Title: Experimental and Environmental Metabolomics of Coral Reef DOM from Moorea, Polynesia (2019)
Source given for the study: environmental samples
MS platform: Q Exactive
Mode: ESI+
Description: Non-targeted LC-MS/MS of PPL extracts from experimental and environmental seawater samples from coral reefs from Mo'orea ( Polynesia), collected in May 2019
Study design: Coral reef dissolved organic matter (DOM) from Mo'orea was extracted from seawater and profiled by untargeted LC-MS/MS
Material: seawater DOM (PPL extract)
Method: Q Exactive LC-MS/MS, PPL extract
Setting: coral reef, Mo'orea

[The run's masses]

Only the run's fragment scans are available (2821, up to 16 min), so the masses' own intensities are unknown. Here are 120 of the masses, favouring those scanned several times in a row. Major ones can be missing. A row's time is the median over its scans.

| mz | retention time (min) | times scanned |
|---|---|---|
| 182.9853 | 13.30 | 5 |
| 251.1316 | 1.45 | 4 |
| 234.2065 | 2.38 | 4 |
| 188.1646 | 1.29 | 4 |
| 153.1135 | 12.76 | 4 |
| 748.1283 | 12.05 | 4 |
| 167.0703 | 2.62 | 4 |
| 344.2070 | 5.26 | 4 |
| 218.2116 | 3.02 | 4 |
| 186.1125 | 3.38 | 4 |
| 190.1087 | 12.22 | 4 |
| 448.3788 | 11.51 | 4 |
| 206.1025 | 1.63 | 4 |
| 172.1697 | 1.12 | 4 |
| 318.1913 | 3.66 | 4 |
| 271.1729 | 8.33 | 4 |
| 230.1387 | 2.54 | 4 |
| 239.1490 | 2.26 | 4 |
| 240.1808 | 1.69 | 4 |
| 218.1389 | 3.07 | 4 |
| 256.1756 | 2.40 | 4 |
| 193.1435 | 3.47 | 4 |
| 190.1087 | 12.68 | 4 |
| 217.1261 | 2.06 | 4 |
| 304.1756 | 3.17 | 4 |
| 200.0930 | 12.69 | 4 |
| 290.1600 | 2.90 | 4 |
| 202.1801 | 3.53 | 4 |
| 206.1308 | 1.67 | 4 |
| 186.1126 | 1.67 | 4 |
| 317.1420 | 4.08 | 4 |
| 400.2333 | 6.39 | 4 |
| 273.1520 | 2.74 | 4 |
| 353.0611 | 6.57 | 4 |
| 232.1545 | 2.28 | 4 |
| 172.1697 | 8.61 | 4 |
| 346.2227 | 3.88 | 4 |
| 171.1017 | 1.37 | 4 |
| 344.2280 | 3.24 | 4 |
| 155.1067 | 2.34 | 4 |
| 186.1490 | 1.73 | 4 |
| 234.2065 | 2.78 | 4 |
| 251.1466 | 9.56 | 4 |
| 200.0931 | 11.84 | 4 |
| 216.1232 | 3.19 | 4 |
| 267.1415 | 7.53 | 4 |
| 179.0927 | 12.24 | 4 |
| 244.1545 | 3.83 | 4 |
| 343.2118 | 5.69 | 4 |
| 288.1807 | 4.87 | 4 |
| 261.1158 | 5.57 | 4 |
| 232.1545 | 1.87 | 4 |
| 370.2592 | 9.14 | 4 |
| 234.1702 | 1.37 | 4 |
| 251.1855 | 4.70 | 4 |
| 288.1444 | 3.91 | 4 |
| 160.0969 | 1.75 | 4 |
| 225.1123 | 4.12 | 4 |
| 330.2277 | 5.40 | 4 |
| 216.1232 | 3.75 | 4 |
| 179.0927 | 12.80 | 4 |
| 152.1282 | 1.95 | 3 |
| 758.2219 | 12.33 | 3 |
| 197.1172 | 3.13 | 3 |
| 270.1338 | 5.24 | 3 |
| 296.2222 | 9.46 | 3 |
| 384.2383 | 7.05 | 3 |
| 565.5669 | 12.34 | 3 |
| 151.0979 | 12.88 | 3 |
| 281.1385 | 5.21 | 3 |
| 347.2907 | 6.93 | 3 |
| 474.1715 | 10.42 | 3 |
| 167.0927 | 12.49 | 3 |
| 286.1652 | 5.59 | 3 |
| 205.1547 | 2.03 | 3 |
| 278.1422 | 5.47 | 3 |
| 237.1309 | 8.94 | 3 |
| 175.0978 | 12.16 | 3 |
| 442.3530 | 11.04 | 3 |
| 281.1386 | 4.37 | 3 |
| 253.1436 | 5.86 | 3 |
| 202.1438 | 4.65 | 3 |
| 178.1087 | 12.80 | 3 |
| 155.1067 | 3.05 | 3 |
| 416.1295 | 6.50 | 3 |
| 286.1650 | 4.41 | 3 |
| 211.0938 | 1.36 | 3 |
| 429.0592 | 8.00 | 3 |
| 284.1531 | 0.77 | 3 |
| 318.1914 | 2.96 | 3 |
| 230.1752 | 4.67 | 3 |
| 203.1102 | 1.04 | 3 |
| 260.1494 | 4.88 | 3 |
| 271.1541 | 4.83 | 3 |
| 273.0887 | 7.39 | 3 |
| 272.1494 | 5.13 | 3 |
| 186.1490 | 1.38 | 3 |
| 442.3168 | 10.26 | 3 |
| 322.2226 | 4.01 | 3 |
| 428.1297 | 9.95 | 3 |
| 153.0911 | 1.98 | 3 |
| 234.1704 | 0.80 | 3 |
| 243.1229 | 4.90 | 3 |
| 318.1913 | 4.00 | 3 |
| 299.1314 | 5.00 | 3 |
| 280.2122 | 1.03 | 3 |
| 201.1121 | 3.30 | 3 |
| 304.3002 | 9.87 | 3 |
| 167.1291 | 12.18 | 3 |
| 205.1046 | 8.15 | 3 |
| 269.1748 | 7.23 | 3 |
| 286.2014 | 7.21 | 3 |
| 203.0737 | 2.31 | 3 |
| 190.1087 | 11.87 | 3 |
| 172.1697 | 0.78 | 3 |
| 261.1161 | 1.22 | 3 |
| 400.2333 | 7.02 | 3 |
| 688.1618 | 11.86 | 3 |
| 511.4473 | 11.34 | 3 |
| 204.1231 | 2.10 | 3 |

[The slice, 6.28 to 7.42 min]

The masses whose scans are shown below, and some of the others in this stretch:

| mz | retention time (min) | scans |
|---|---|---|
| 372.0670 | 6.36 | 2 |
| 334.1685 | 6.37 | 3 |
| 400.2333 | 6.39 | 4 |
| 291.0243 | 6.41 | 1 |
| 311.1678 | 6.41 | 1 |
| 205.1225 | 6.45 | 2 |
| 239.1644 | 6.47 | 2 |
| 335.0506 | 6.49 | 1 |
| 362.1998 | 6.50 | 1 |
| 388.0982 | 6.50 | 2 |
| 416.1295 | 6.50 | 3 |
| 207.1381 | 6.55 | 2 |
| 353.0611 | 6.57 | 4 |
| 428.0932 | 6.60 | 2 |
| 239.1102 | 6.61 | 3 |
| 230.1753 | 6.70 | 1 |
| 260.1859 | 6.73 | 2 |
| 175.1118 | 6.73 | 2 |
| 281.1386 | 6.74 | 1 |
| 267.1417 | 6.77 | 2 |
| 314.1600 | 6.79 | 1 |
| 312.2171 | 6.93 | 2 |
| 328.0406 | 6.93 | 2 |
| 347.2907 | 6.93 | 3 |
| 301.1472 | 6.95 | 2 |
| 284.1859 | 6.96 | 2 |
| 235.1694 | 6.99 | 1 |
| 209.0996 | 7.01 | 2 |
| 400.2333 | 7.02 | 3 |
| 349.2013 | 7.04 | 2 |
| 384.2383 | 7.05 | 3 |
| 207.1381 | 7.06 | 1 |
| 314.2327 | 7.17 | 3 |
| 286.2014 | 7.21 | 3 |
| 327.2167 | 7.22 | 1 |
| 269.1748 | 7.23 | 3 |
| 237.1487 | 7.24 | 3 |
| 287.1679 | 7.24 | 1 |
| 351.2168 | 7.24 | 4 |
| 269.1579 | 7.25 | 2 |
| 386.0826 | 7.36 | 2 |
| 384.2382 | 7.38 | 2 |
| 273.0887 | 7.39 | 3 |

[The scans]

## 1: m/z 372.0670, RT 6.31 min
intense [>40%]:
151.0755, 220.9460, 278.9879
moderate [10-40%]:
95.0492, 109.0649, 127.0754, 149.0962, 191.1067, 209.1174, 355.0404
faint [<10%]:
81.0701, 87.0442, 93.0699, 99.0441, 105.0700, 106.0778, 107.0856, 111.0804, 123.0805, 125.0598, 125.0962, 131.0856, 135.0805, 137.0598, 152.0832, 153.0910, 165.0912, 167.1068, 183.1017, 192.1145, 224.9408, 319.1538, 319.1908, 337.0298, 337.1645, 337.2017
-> Ranked ion formulas (unconfirmed): C15H19NO6PS+, score 0.41; C16H19ClNO5S+, score 0.22. Losses from the precursor: NH3 to 355.0404. Small ions: 167.1068 C10H15O2+, 151.0755 C9H11O2+, 131.0856 C10H11+, 127.0754 C7H11O2+, 125.0962 C8H13O+, 109.0649 C7H9O+, 107.0856 C8H11+, 105.0700 C8H9+, 95.0492 C6H7O+, 81.0701 C6H9+.

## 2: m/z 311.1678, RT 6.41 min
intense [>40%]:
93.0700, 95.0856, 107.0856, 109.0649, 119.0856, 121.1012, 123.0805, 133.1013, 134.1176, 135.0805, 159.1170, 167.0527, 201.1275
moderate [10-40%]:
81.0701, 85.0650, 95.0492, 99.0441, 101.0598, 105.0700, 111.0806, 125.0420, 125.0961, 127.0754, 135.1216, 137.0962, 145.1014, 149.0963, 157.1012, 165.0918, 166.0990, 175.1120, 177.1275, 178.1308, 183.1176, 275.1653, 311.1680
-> Small ions: 159.1170 C12H15+, 145.1014 C11H13+, 137.0962 C9H13O+, 134.1176 C6H16NO2+, 127.0754 C7H11O2+, 125.0961 C8H13O+, 119.0856 C9H11+, 111.0806 C7H11O+, 109.0649 C7H9O+, 107.0856 C8H11+, 105.0700 C8H9+, 101.0598 C5H9O2+, 99.0441 C5H7O2+, 95.0856 C7H11+, 95.0492 C6H7O+, 93.0700 C7H9+, 85.0650 C5H9O+, 81.0701 C6H9+.

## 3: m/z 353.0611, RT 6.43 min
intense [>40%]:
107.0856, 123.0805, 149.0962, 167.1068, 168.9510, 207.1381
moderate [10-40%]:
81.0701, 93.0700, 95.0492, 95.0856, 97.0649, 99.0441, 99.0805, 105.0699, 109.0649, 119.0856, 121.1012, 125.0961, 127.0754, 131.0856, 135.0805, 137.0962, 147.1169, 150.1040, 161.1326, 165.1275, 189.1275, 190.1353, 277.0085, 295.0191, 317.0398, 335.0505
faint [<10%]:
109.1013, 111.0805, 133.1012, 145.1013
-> Ranked ion formulas (unconfirmed): C17H18ClO4S+, score 0.08. Losses from the precursor: H2O to 335.0505, 2 H2O to 317.0398. Small ions: 147.1169 C11H15+, 145.1013 C11H13+, 137.0962 C9H13O+, 131.0856 C10H11+, 127.0754 C7H11O2+, 125.0961 C8H13O+, 119.0856 C9H11+, 111.0805 C7H11O+, 109.1013 C8H13+, 109.0649 C7H9O+, 107.0856 C8H11+, 105.0699 C8H9+, 99.0805 C6H11O+, 99.0441 C5H7O2+, 97.0649 C6H9O+, 95.0856 C7H11+, 95.0492 C6H7O+, 93.0700 C7H9+, 81.0701 C6H9+.

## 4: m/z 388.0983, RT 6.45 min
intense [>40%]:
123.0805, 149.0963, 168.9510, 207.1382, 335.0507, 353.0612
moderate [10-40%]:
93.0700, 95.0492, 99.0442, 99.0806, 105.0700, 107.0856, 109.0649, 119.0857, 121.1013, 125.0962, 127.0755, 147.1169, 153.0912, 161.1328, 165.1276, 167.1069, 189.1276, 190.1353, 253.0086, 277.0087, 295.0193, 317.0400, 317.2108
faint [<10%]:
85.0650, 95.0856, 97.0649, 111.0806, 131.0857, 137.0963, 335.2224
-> Ranked ion formulas (unconfirmed): C17H23ClNO5S+, score 0.11. Losses from the precursor: H2O + NH3 to 353.0612. Small ions: 167.1069 C10H15O2+, 165.1276 C11H17O+, 161.1328 C12H17+, 153.0912 C9H13O2+, 147.1169 C11H15+, 137.0963 C9H13O+, 131.0857 C10H11+, 127.0755 C7H11O2+, 125.0962 C8H13O+, 119.0857 C9H11+, 111.0806 C7H11O+, 109.0649 C7H9O+, 107.0856 C8H11+, 105.0700 C8H9+, 99.0806 C6H11O+, 99.0442 C5H7O2+, 97.0649 C6H9O+, 95.0856 C7H11+, 95.0492 C6H7O+, 93.0700 C7H9+, 85.0650 C5H9O+.

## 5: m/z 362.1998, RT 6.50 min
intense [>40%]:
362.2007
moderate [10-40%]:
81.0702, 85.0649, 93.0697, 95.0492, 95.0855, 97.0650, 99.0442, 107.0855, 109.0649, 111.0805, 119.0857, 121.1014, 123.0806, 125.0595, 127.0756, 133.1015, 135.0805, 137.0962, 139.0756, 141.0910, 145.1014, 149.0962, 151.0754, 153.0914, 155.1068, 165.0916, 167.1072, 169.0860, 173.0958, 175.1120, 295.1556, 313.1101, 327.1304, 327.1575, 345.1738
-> Level 4: C17H32NO5S+.
Annotated peaks: 81.0702 C6H9+; 85.0649 C5H9O+; 93.0697 C7H9+; 95.0492 C6H7O+; 95.0855 C7H11+; 97.0650 C6H9O+; 99.0442 C5H7O2+; 107.0855 C8H11+; 109.0649 C7H9O+; 111.0805 C7H11O+; 119.0857 C9H11+; 125.0595 C7H9O2+; 127.0756 C7H11O2+; 137.0962 C9H13O+; 139.0756 C8H11O2+; 141.0910 C8H13O2+; 145.1014 C11H13+; 151.0754 C9H11O2+; 153.0914 C9H13O2+; 155.1068 C9H15O2+; 165.0916 C10H13O2+; 167.1072 C10H15O2+; 169.0860 C9H13O3+; 173.0958 C12H13O+; 175.1120 C12H15O+; 345.1738 C17H29O5S+; 362.2007 precursor

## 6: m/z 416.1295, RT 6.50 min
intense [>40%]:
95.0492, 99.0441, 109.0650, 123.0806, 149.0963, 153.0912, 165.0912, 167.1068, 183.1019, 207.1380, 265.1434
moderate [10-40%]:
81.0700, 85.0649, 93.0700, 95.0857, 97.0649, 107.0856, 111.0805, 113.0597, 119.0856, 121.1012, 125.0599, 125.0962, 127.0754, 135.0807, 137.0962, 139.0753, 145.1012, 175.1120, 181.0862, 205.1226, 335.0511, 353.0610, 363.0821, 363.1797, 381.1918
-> Ranked ion formulas (unconfirmed): C12H28NNaO11P+, score 0.11; C16H22N3O10+, score 0.10. Small ions: 167.1068 C10H15O2+, 165.0912 C10H13O2+, 153.0912 C9H13O2+, 145.1012 C11H13+, 137.0962 C9H13O+, 127.0754 C7H11O2+, 125.0962 C8H13O+, 125.0599 C7H9O2+, 119.0856 C9H11+, 113.0597 C6H9O2+, 111.0805 C7H11O+, 109.0650 C7H9O+, 107.0856 C8H11+, 99.0441 C5H7O2+, 97.0649 C6H9O+, 95.0857 C7H11+, 95.0492 C6H7O+, 93.0700 C7H9+, 85.0649 C5H9O+, 81.0700 C6H9+.

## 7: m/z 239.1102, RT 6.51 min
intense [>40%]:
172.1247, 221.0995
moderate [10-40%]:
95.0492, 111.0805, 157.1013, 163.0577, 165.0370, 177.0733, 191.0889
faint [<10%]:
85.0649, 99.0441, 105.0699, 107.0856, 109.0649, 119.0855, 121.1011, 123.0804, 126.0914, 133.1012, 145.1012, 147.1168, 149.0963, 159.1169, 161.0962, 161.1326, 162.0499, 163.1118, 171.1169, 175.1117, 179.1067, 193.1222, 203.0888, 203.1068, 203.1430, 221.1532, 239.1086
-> Composition C13H19O2S+; not identified further. Confidence 0.97.
Annotated peaks: 95.0492 C6H7O+; 99.0441 C5H7O2+; 111.0805 C7H11O+; 157.1013 C12H13+; 163.0577 C10H11S+; 165.0370 C9H9OS+; 171.1169 C13H15+; 172.1247 C13H16+•; 177.0733 C11H13S+; 179.1067 C11H15O2+; 191.0889 C12H15S+; 203.0888 C13H15S+; 203.1068 C13H15O2+; 221.0995 C13H17OS+; 239.1086 precursor

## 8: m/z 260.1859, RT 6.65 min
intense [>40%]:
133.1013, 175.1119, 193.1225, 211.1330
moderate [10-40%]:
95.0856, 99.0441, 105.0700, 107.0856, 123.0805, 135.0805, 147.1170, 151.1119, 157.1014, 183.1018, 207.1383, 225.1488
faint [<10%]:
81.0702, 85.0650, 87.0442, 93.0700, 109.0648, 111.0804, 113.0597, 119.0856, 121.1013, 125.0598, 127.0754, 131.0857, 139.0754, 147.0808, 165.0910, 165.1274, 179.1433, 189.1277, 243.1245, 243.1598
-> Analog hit: 3-(5,6-dihydroxyheptyl)-4-methyl-2H-furan-5-one | CC1=C(CCCCC(O)C(C)O)COC1=O | [M+NH4]+ | delta +14.0157 | +CH2. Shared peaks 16, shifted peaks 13. Formula C13H22O4, [M+NH4]+. The scaffold is a hypothesis.
Annotated peaks: 81.0702 C6H9+; 93.0700 C7H9+; 95.0856 C7H11+; 105.0700 C8H9+; 107.0856 C8H11+; 109.0648 C7H9O+; 111.0804 C7H11O+; 119.0856 C9H11+; 125.0598 C7H9O2+; 139.0754 C8H11O2+; 147.0808 C10H11O+; 147.1170 C11H15+; 151.1119 C10H15O+; 157.1014 C12H13+; 165.0910 C10H13O2+; 165.1274 C11H17O+; 175.1119 C12H15O+; 179.1433 C12H19O+; 183.1018 C10H15O3+; 189.1277 C13H17O+; 193.1225 C12H17O2+; 207.1383 C13H19O2+; 211.1330 C12H19O3+; 225.1488 C13H21O3+; 243.1598 C13H23O4+

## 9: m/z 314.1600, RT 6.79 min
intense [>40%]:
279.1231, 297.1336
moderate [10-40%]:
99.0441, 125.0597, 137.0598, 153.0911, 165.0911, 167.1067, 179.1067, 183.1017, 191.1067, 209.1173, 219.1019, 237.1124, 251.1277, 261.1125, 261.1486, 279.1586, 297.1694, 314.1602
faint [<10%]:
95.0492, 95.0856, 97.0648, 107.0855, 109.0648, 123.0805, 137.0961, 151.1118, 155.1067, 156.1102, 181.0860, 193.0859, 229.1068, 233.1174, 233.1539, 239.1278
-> Likely formula C15H20O6 ([M+NH4]+, ion C15H24NO6+). Confidence 1.00.
Annotated peaks: 95.0492 C6H7O+; 95.0856 C7H11+; 97.0648 C6H9O+; 99.0441 C5H7O2+; 107.0855 C8H11+; 109.0648 C7H9O+; 125.0597 C7H9O2+; 137.0598 C8H9O2+; 137.0961 C9H13O+; 151.1118 C10H15O+; 153.0911 C9H13O2+; 155.1067 C9H15O2+; 165.0911 C10H13O2+; 167.1067 C10H15O2+; 179.1067 C11H15O2+; 181.0860 C10H13O3+; 183.1017 C10H15O3+; 191.1067 C12H15O2+; 193.0859 C11H13O3+; 209.1173 C12H17O3+; 219.1019 C13H15O3+; 229.1068 C11H17O5+; 233.1174 C14H17O3+; 237.1124 C13H17O4+; 239.1278 C13H19O4+; 251.1277 C14H19O4+; 261.1125 C15H17O4+; 279.1231 C15H19O5+; 297.1336 C15H21O6+; 314.1602 precursor

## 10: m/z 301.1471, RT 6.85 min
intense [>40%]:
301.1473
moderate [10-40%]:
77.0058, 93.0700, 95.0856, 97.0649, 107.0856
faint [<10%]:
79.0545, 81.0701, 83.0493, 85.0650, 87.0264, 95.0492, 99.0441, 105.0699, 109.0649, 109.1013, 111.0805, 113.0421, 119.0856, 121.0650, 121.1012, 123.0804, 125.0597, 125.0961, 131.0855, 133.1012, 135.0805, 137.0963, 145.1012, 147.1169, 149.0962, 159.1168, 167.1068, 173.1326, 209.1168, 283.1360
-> Ion C15H25O4S+; neutral C15H24O4S, RDBE 4; structure open.
Annotated peaks: 77.0058 C2H5OS+; 79.0545 C6H7+; 81.0701 C6H9+; 83.0493 C5H7O+; 85.0650 C5H9O+; 87.0264 C4H7S+; 93.0700 C7H9+; 95.0492 C6H7O+; 95.0856 C7H11+; 97.0649 C6H9O+; 99.0441 C5H7O2+; 105.0699 C8H9+; 107.0856 C8H11+; 109.0649 C7H9O+; 109.1013 C8H13+; 111.0805 C7H11O+; 113.0421 C6H9S+; 119.0856 C9H11+; 121.0650 C8H9O+; 125.0597 C7H9O2+; 125.0961 C8H13O+; 131.0855 C10H11+; 137.0963 C9H13O+; 145.1012 C11H13+; 147.1169 C11H15+; 159.1168 C12H15+; 167.1068 C10H15O2+; 173.1326 C13H17+; 209.1168 C12H17O3+; 283.1360 C15H23O3S+; 301.1473 precursor

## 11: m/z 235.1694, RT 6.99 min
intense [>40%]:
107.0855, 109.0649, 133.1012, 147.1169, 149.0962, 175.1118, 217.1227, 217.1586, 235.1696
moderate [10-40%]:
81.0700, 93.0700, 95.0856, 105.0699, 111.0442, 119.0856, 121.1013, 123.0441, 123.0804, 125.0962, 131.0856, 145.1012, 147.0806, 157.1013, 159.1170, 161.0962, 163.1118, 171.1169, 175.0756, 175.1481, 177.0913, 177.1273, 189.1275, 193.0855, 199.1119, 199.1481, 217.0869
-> Composition C15H23O2+; not identified further. Confidence 1.00.
Annotated peaks: 81.0700 C6H9+; 93.0700 C7H9+; 95.0856 C7H11+; 105.0699 C8H9+; 107.0855 C8H11+; 109.0649 C7H9O+; 111.0442 C6H7O2+; 119.0856 C9H11+; 123.0441 C7H7O2+; 125.0962 C8H13O+; 131.0856 C10H11+; 145.1012 C11H13+; 147.0806 C10H11O+; 147.1169 C11H15+; 157.1013 C12H13+; 159.1170 C12H15+; 161.0962 C11H13O+; 163.1118 C11H15O+; 171.1169 C13H15+; 175.1118 C12H15O+; 175.1481 C13H19+; 177.0913 C11H13O2+; 177.1273 C12H17O+; 189.1275 C13H17O+; 199.1481 C15H19+; 217.1586 C15H21O+; 235.1696 precursor

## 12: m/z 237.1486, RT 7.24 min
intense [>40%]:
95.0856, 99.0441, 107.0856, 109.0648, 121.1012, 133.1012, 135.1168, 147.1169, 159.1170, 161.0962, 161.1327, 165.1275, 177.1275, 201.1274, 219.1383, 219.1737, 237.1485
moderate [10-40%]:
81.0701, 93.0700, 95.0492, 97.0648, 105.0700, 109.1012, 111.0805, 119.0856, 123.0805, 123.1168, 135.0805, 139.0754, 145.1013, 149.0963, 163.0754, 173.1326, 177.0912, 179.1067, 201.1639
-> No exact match. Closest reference: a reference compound, CC1=C(CCC(C)CC(=O)O)C2(C)CCCC(C)(C)C2C(=O)C1 ([M+H]+ 321.2424), shifted by -84.0939 (-C6H12). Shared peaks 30, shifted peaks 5. So [M+H]+ of C14H20O3. The scaffold is a hypothesis.
Annotated peaks: 81.0701 C6H9+; 93.0700 C7H9+; 95.0492 C6H7O+; 95.0856 C7H11+; 97.0648 C6H9O+; 105.0700 C8H9+; 107.0856 C8H11+; 109.0648 C7H9O+; 109.1012 C8H13+; 119.0856 C9H11+; 123.1168 C9H15+; 135.1168 C10H15+; 145.1013 C11H13+; 147.1169 C11H15+; 159.1170 C12H15+; 161.1327 C12H17+; 163.0754 C10H11O2+; 165.1275 C11H17O+; 173.1326 C13H17+; 177.1275 C12H17O+; 179.1067 C11H15O2+; 201.1274 C14H17O+; 219.1383 C14H19O2+; 237.1485 precursor

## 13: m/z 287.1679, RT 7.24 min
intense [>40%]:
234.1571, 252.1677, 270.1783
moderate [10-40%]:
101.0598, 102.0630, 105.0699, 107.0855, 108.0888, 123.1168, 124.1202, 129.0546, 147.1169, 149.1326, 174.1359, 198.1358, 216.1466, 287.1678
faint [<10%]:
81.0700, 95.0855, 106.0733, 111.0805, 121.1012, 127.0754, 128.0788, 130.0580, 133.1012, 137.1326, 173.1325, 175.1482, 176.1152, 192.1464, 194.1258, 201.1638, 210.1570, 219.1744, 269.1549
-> Best ion formula, uncertain: C15H27O3S+. Another ion of the same compound would help confirm this. Some main peaks are unassigned, so the spectrum may be mixed.

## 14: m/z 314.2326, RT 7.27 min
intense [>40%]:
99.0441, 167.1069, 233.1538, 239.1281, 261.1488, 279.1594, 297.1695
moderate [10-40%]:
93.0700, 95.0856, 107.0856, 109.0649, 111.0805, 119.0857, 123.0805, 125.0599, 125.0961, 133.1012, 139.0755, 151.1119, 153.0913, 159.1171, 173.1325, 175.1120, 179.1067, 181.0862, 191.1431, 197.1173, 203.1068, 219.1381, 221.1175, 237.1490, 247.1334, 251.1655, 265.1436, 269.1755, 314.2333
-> Best ion formula, uncertain: C17H32NO4+. This scan alone may not settle the call. Confidence 0.80.
Annotated peaks: 93.0700 C7H9+; 95.0856 C7H11+; 99.0441 C5H7O2+; 107.0856 C8H11+; 109.0649 C7H9O+; 111.0805 C7H11O+; 119.0857 C9H11+; 125.0599 C7H9O2+; 125.0961 C8H13O+; 139.0755 C8H11O2+; 151.1119 C10H15O+; 153.0913 C9H13O2+; 159.1171 C12H15+; 167.1069 C10H15O2+; 197.1173 C11H17O3+; 219.1381 C14H19O2+; 233.1538 C15H21O2+; 237.1490 C14H21O3+; 269.1755 C15H25O4+; 314.2333 precursor

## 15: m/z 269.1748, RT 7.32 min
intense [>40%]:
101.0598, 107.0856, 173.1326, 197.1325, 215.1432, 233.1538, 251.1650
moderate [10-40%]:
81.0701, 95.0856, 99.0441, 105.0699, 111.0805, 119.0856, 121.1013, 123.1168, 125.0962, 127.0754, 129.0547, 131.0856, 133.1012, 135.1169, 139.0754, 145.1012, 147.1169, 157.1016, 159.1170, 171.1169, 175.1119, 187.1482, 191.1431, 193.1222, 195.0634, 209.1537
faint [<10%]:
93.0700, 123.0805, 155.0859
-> Composition C15H25O4+; not identified further. Confidence 1.00.
Annotated peaks: 81.0701 C6H9+; 93.0700 C7H9+; 95.0856 C7H11+; 99.0441 C5H7O2+; 101.0598 C5H9O2+; 105.0699 C8H9+; 107.0856 C8H11+; 111.0805 C7H11O+; 119.0856 C9H11+; 123.1168 C9H15+; 125.0962 C8H13O+; 127.0754 C7H11O2+; 129.0547 C6H9O3+; 131.0856 C10H11+; 135.1169 C10H15+; 139.0754 C8H11O2+; 145.1012 C11H13+; 147.1169 C11H15+; 155.0859 C12H11+; 157.1016 C12H13+; 159.1170 C12H15+; 171.1169 C13H15+; 173.1326 C13H17+; 175.1119 C12H15O+; 187.1482 C14H19+; 191.1431 C13H19O+; 193.1222 C12H17O2+; 197.1325 C15H17+; 209.1537 C13H21O2+; 215.1432 C15H19O+; 233.1538 C15H21O2+; 251.1650 C15H23O3+

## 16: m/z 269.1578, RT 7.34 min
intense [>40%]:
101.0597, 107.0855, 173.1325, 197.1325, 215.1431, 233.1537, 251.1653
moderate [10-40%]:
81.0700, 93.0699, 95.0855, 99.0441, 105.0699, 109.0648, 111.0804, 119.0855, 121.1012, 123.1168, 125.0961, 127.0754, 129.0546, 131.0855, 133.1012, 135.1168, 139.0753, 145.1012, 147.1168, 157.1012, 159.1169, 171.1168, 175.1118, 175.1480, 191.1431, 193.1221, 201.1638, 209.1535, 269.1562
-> Best ion formula, uncertain: C15H25O2S+. This scan alone may not settle the call. Confidence 0.85.
Annotated peaks: 81.0700 C6H9+; 93.0699 C7H9+; 95.0855 C7H11+; 99.0441 C5H7O2+; 101.0597 C5H9O2+; 105.0699 C8H9+; 107.0855 C8H11+; 109.0648 C7H9O+; 111.0804 C7H11O+; 119.0855 C9H11+; 123.1168 C9H15+; 125.0961 C8H13O+; 127.0754 C7H11O2+; 131.0855 C10H11+; 135.1168 C10H15+; 139.0753 C8H11O2+; 145.1012 C11H13+; 147.1168 C11H15+; 157.1012 C12H13+; 159.1169 C12H15+; 171.1168 C13H15+; 173.1325 C13H17+; 175.1118 C12H15O+; 175.1480 C13H19+; 191.1431 C13H19O+; 193.1221 C12H17O2+; 197.1325 C15H17+; 201.1638 C15H21+; 209.1535 C13H21O2+; 215.1431 C15H19O+; 233.1537 C15H21O2+; 269.1562 precursor

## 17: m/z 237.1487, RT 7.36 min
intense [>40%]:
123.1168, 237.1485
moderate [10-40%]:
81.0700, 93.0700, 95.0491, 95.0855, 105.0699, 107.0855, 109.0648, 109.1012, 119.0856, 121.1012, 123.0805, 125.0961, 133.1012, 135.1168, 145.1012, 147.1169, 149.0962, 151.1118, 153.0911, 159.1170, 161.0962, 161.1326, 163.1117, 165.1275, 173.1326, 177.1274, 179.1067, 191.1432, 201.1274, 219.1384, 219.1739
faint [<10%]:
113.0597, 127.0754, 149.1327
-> Composition C14H21O3+; not identified further. Confidence 1.00.
Annotated peaks: 81.0700 C6H9+; 93.0700 C7H9+; 95.0491 C6H7O+; 95.0855 C7H11+; 105.0699 C8H9+; 107.0855 C8H11+; 109.0648 C7H9O+; 109.1012 C8H13+; 113.0597 C6H9O2+; 119.0856 C9H11+; 123.1168 C9H15+; 125.0961 C8H13O+; 127.0754 C7H11O2+; 135.1168 C10H15+; 145.1012 C11H13+; 147.1169 C11H15+; 149.1327 C11H17+; 151.1118 C10H15O+; 153.0911 C9H13O2+; 159.1170 C12H15+; 161.0962 C11H13O+; 161.1326 C12H17+; 163.1117 C11H15O+; 165.1275 C11H17O+; 173.1326 C13H17+; 177.1274 C12H17O+; 179.1067 C11H15O2+; 191.1432 C13H19O+; 201.1274 C14H17O+; 219.1384 C14H19O2+; 237.1485 precursor

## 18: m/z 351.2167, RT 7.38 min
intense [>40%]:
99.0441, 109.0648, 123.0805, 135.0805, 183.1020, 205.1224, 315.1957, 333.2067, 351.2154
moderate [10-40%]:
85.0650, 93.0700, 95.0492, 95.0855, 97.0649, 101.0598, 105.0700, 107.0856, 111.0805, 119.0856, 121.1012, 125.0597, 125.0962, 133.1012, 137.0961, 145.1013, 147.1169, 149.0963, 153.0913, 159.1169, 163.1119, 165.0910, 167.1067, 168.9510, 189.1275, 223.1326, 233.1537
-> Composition C20H31O5+; not identified further. Confidence 1.00.
Annotated peaks: 85.0650 C5H9O+; 93.0700 C7H9+; 95.0492 C6H7O+; 95.0855 C7H11+; 97.0649 C6H9O+; 99.0441 C5H7O2+; 101.0598 C5H9O2+; 105.0700 C8H9+; 107.0856 C8H11+; 109.0648 C7H9O+; 111.0805 C7H11O+; 119.0856 C9H11+; 125.0597 C7H9O2+; 125.0962 C8H13O+; 137.0961 C9H13O+; 145.1013 C11H13+; 147.1169 C11H15+; 153.0913 C9H13O2+; 159.1169 C12H15+; 163.1119 C11H15O+; 165.0910 C10H13O2+; 167.1067 C10H15O2+; 183.1020 C10H15O3+; 189.1275 C13H17O+; 205.1224 C13H17O2+; 223.1326 C13H19O3+; 233.1537 C15H21O2+; 315.1957 C20H27O3+; 333.2067 C20H29O4+; 351.2154 precursor

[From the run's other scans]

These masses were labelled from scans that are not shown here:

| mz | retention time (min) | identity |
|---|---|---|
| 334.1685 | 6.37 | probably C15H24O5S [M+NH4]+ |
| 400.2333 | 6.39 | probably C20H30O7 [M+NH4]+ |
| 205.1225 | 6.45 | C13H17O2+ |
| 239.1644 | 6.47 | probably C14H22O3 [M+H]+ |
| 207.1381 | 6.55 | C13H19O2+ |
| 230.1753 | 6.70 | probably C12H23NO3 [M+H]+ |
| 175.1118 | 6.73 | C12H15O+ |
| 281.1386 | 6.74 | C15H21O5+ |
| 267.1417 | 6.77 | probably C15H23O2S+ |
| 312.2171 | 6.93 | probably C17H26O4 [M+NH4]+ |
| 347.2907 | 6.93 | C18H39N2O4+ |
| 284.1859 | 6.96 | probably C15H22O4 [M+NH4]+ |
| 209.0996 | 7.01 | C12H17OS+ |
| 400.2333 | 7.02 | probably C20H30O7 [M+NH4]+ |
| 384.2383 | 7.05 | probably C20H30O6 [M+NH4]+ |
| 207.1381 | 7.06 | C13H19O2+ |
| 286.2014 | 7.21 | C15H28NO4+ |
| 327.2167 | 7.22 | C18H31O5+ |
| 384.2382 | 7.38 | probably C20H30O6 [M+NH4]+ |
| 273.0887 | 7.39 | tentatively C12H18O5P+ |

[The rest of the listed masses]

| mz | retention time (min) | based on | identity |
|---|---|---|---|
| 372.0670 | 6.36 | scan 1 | unlabelled |
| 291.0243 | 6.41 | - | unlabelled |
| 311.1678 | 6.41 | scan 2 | unlabelled |
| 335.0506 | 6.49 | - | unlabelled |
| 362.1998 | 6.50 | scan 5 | C17H32NO5S+ |
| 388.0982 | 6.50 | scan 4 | unlabelled |
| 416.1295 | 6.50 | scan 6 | unlabelled |
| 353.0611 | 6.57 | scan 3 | unlabelled |
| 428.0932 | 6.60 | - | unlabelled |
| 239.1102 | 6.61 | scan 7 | C13H19O2S+ |
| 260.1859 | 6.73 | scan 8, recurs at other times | probably C13H22O4 [M+NH4]+ (perhaps background, or a peak's tail) |
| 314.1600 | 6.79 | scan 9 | probably C15H20O6 [M+NH4]+ |
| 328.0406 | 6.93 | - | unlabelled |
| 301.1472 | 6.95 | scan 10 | C15H25O4S+ |
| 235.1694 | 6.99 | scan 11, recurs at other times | C15H23O2+ (perhaps background, or a peak's tail) |
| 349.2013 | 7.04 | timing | probably [M+H-H2O]+ of the molecule that gives 384.2383 (C20H30O6) |
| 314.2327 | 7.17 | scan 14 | tentatively C17H32NO4+ |
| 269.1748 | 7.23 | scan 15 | C15H25O4+ |
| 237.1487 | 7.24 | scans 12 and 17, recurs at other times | probably C14H20O3 [M+H]+ (perhaps background, or a peak's tail) |
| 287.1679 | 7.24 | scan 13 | tentatively C15H27O3S+ (the spectrum may be mixed) |
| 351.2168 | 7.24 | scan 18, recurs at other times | C20H31O5+ (perhaps background, or a peak's tail) |
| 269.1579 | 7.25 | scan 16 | tentatively C15H25O2S+ |
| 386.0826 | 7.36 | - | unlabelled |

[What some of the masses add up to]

- At 7.05 min, 2 masses probably come from one molecule, C20H30O6: 384.2383 [M+NH4]+ and 349.2013 [M+H-H2O]+.